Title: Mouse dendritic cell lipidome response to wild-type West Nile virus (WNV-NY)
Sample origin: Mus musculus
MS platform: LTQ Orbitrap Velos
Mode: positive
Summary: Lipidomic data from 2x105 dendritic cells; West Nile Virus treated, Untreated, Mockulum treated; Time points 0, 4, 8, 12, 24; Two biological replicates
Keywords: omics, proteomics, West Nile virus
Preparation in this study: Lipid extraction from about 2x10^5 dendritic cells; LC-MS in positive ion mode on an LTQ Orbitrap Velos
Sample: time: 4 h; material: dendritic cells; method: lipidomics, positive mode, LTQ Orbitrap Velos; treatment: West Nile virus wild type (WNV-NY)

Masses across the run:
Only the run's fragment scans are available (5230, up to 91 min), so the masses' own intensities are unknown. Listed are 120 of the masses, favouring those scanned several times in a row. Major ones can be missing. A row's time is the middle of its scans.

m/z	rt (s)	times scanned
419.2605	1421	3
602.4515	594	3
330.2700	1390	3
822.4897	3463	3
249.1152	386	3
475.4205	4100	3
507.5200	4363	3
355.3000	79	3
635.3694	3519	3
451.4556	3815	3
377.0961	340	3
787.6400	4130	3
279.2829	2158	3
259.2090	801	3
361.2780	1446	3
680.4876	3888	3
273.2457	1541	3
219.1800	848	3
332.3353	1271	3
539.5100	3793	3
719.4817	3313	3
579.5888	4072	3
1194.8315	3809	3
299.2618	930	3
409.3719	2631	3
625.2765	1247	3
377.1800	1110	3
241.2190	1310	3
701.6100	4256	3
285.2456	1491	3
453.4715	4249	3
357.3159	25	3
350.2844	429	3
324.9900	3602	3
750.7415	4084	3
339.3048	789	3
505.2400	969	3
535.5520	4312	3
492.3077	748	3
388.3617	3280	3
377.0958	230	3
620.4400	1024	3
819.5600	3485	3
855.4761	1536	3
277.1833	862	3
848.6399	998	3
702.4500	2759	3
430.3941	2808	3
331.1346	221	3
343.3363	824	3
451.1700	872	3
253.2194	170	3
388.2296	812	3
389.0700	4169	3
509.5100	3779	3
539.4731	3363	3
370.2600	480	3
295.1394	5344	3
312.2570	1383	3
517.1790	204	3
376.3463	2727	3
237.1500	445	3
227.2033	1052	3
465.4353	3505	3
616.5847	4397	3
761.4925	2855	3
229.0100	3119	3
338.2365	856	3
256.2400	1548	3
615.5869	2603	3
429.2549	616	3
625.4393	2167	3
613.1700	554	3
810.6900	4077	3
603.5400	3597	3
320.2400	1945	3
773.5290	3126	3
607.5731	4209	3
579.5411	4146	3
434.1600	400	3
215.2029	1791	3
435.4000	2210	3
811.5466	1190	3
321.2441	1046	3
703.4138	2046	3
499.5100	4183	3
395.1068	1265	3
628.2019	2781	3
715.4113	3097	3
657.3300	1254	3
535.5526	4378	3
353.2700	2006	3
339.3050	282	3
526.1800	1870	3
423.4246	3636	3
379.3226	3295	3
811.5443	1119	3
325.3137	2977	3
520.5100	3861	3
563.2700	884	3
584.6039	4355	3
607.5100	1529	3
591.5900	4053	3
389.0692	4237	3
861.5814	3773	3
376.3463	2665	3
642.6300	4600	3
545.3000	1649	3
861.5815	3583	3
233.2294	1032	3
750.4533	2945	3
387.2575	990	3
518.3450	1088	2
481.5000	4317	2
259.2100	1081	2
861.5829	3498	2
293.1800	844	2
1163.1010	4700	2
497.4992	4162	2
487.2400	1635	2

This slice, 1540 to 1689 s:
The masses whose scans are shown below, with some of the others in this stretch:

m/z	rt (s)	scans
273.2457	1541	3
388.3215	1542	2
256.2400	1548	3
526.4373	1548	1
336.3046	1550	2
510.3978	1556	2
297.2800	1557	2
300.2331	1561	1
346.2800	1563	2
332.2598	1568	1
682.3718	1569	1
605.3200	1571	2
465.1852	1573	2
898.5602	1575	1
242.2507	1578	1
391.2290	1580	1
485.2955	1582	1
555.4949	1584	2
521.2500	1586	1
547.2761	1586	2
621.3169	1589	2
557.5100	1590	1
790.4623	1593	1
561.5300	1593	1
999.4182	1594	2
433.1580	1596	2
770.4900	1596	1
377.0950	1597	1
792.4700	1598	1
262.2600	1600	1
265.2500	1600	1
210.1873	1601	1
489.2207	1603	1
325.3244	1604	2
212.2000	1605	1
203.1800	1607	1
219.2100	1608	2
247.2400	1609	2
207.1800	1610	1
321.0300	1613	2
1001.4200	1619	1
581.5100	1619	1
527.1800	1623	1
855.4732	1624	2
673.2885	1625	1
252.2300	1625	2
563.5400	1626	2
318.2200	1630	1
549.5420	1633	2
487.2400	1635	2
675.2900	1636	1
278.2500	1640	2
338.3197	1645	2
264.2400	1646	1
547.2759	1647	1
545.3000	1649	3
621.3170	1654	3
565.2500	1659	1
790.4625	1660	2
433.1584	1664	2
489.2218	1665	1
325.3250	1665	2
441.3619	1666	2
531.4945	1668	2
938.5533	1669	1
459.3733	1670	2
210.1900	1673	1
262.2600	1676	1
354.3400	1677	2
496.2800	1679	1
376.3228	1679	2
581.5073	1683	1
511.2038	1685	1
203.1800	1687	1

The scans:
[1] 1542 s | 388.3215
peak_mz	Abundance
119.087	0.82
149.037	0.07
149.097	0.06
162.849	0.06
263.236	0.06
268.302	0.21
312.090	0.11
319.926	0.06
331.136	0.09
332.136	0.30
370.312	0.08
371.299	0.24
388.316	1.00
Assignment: Neutral losses: NH3 to 371.299. Fragments: 371.299 C25H39O2+, 370.312 C25H40NO+, 268.302 C18H38N+, 149.097 C10H13O+, 119.087 C9H11+. Tentative composition C25H42NO2+.

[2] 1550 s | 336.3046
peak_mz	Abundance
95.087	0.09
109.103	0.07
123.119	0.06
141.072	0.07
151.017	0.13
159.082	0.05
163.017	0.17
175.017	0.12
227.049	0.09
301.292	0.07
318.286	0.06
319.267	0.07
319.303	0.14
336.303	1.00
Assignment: No confident formula. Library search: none.

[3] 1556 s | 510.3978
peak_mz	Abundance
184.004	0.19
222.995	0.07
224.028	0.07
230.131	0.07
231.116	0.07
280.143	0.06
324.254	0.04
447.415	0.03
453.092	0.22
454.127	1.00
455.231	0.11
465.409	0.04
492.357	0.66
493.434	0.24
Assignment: Tentative composition C26H57NO6P+. This scan alone may not settle the call.

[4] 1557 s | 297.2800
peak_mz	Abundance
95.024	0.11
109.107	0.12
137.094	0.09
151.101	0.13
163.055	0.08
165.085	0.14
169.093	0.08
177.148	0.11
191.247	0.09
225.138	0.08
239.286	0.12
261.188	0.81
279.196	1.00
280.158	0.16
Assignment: Ion formula C19H37O2+; adduct and structure open. This scan alone may not settle the call. Much of the strong signal is not assigned to this ion.

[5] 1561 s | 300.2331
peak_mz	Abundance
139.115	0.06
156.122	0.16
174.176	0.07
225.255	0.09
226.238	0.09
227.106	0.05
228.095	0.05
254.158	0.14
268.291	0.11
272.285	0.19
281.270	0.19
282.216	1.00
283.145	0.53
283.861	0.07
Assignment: Ion formula C18H31NNaO+; adduct and structure open. Another ion of the same compound would help confirm this. Much of the strong signal is not assigned to this ion.

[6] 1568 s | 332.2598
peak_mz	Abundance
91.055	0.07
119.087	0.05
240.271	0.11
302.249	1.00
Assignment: Neutral losses: CH2O to 302.249. Ranked ion formulas (unconfirmed): C21H34NO2+, score 0.74. If right, neutral C21H33NO2, [M+H]+. Under C21H34NO2+: fragments: 302.249 C20H32NO+, 119.087 C9H11+, 91.055 C7H7+. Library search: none.

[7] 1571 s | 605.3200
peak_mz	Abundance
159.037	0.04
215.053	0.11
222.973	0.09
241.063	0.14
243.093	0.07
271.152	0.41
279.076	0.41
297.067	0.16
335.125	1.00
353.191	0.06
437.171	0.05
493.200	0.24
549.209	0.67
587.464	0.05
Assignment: Ion formula C33H51O6P2+; adduct and structure open. This scan alone may not settle the call.

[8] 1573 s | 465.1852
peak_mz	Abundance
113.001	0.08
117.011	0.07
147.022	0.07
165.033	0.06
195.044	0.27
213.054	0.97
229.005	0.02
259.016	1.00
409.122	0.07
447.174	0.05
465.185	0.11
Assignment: Ranked ion formulas (unconfirmed): C29H25N2O4+, score 0.14. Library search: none.

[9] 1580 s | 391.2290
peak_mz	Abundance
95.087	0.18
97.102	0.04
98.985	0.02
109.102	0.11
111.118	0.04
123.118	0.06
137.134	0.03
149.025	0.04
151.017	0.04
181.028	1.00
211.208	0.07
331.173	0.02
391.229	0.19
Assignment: Ranked ion formulas (unconfirmed): C19H36O6P+, score 0.28. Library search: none.

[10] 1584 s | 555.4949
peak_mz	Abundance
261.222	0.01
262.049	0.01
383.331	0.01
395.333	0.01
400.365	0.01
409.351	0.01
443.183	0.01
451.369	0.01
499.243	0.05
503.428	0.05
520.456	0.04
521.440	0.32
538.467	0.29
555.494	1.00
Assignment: Neutral losses: NH3 to 538.467, H2O + NH3 to 520.456. Tentative composition C36H63N2O2+. Another ion of the same compound would help confirm this.

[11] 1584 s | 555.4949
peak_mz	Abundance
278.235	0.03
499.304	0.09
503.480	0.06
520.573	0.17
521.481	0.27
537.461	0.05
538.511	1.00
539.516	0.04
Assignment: Tentative composition C36H63N2O2+. Another ion of the same compound would help confirm this. Much of the strong signal is not assigned to this ion.

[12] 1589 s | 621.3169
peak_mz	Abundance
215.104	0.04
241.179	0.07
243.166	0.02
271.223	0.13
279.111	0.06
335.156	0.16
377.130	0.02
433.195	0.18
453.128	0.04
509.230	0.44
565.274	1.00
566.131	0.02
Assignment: Ion formula C33H51O7P2+; adduct and structure open. This scan alone may not settle the call.

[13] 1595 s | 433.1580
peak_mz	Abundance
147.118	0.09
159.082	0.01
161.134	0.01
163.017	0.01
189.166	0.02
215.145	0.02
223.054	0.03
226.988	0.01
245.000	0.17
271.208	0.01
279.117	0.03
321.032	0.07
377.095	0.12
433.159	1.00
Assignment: Neutral losses: C4H8 to 377.095. Ranked ion formulas (unconfirmed): C20H25N4O5S+, score 0.21. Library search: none.

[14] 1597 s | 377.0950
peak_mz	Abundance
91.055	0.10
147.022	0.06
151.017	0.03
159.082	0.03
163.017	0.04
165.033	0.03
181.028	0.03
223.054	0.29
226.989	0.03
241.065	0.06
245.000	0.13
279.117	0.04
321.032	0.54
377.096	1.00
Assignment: Reads as metal adduct ion.

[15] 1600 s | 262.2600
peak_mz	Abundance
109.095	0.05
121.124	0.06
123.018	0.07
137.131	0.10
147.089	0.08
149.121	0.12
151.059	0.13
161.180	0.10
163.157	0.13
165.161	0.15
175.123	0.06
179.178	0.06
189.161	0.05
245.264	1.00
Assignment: Small ions: 163.157 C6H19N4O+. No confident formula. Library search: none.

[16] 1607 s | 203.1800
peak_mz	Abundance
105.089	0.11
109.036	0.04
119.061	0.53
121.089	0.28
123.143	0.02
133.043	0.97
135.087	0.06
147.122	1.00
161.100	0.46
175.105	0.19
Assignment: Tentative composition C15H23+. This scan alone may not settle the call. Much of the strong signal is not assigned to this ion.

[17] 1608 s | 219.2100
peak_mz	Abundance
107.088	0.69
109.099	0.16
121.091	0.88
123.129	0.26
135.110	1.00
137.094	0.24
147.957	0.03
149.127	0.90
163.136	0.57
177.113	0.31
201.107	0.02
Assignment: Ion formula C16H27+; adduct and structure open. This scan alone may not settle the call. Much of the strong signal is not assigned to this ion.

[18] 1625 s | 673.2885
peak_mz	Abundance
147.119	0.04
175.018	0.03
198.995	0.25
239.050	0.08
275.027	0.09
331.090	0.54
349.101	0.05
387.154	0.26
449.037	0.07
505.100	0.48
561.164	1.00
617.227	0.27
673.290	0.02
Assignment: Neutral losses: C4H8 to 617.227. Ranked ion formulas (unconfirmed): C28H50O16P+, score 0.14. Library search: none.

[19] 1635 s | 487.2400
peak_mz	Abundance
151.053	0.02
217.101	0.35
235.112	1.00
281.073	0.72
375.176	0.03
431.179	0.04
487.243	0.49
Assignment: Ranked ion formulas (unconfirmed): C33H31N2O2+, score 0.09. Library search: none.

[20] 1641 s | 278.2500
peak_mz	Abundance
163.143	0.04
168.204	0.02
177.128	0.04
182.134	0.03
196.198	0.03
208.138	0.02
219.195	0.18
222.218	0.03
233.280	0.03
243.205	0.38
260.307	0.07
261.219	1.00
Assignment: Ion formula C18H32NO+; adduct and structure open. This scan alone may not settle the call.

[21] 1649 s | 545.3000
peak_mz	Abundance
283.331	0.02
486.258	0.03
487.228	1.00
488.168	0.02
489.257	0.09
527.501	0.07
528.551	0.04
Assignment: Ranked ion formulas (unconfirmed): C27H45O11+, score 0.21. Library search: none.

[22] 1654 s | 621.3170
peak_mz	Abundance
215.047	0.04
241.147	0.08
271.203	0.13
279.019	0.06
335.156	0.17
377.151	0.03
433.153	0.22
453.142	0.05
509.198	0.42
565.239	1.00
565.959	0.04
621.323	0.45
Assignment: Ion formula C33H51O7P2+; adduct and structure open. This scan alone may not settle the call. Much of the strong signal is not assigned to this ion.

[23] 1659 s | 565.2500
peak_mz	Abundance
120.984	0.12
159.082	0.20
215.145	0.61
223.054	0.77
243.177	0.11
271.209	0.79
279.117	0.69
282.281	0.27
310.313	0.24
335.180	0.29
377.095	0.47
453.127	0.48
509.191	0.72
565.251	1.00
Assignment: Neutral losses: C4H8 to 509.191. Tentative composition C29H43O7P2+.

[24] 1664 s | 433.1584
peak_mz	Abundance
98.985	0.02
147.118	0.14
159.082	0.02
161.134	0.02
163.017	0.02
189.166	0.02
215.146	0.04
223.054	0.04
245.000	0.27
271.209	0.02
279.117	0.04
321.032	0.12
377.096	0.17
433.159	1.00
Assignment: Neutral losses: C4H8 to 377.096. Ranked ion formulas (unconfirmed): C20H25N4O5S+, score 0.14. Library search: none.

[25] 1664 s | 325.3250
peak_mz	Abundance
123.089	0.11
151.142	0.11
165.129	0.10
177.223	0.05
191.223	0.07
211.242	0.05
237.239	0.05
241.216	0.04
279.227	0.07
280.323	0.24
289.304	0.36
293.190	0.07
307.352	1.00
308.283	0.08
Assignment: Tentative composition C20H41N2O+. This scan alone may not settle the call. Much of the strong signal is not assigned to this ion.

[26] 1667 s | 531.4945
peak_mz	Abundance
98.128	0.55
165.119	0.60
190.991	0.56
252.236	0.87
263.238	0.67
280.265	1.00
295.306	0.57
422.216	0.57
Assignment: Tentative composition C34H63N2O2+. This scan alone may not settle the call.

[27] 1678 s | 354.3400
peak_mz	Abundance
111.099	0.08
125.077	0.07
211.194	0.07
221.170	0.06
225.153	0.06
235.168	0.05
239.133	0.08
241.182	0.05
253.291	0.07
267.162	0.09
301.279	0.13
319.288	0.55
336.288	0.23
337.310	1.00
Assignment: Assigned product ions: 337.310 C22H41O2+, 253.291 C18H37+. Tentative composition C22H44NO2+.

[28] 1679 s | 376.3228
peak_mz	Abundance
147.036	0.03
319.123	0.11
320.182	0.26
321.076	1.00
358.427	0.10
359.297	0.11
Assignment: Neutral losses: NH3 to 359.297. Tentative composition C22H43NNaO2+. Another ion of the same compound would help confirm this.

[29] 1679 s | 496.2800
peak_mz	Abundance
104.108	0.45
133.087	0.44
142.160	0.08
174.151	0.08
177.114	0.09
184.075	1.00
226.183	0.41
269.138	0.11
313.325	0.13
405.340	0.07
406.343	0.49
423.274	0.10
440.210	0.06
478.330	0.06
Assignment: Small ions: 142.160 C9H20N+, 104.108 C5H14NO+. No confident formula. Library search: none.

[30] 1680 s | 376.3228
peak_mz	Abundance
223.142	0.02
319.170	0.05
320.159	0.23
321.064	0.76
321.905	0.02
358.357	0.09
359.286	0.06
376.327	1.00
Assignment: Tentative composition C22H43NNaO2+. Another ion of the same compound would help confirm this.

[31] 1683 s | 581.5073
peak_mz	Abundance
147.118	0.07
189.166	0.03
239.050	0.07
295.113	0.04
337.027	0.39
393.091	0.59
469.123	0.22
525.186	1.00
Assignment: Tentative composition C36H66N2NaO2+. Another ion of the same compound would help confirm this. Much of the strong signal is not assigned to this ion.

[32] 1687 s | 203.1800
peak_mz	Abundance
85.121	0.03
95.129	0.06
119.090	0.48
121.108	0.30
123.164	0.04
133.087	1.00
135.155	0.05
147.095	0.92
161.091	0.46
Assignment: Tentative composition C15H23+. This scan alone may not settle the call. Much of the strong signal is not assigned to this ion.

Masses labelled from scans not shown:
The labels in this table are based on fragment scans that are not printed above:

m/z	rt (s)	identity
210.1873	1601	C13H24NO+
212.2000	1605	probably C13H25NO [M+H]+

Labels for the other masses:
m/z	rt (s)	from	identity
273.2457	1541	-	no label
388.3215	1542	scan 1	tentatively C25H42NO2+
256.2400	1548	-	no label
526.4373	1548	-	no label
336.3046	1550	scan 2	no label
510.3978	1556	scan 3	tentatively C26H57NO6P+
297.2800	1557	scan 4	probably C19H37O2+ (the spectrum may be mixed)
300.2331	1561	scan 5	probably C18H31NNaO+ (the spectrum may be mixed)
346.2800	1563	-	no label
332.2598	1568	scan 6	no label
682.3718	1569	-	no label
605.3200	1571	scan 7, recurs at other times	probably C33H51O6P2+ (perhaps background, or a peak's tail)
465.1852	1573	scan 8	no label
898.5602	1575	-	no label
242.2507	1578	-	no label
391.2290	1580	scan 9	no label
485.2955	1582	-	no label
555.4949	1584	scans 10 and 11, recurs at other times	tentatively C36H63N2O2+ (perhaps background, or a peak's tail)
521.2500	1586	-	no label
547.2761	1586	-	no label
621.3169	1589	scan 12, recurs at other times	probably C33H51O7P2+ (perhaps background, or a peak's tail)
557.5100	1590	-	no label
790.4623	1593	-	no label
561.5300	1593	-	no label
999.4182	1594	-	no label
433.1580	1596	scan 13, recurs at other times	no label (perhaps background, or a peak's tail)
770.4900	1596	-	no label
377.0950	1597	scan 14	probably a metal adduct ion
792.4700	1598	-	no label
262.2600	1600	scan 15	no label
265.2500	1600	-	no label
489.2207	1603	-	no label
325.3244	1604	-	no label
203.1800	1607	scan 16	tentatively C15H23+ (the spectrum may be mixed)
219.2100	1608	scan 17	probably C16H27+ (the spectrum may be mixed)
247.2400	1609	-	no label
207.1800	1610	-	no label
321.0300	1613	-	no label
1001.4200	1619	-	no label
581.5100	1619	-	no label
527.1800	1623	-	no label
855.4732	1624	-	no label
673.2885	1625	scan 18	no label
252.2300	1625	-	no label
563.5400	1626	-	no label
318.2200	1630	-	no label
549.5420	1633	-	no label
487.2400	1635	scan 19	no label
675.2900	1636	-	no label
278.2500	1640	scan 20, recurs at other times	probably C18H32NO+ (perhaps background, or a peak's tail)
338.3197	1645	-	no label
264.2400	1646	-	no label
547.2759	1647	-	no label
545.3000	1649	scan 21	no label
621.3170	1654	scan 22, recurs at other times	probably C33H51O7P2+ (the spectrum may be mixed) (perhaps background, or a peak's tail)
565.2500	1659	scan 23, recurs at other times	tentatively C29H43O7P2+ (perhaps background, or a peak's tail)
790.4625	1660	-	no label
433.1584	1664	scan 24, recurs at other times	no label (perhaps background, or a peak's tail)
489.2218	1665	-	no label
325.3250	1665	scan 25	tentatively C20H41N2O+ (the spectrum may be mixed)
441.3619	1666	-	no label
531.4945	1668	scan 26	tentatively C34H63N2O2+
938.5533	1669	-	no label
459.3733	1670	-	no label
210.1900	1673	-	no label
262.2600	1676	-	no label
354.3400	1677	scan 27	tentatively C22H44NO2+
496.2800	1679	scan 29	no label
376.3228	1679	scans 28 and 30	tentatively C22H43NNaO2+
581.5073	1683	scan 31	tentatively C36H66N2NaO2+ (the spectrum may be mixed)
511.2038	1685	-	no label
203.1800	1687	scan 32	tentatively C15H23+ (the spectrum may be mixed)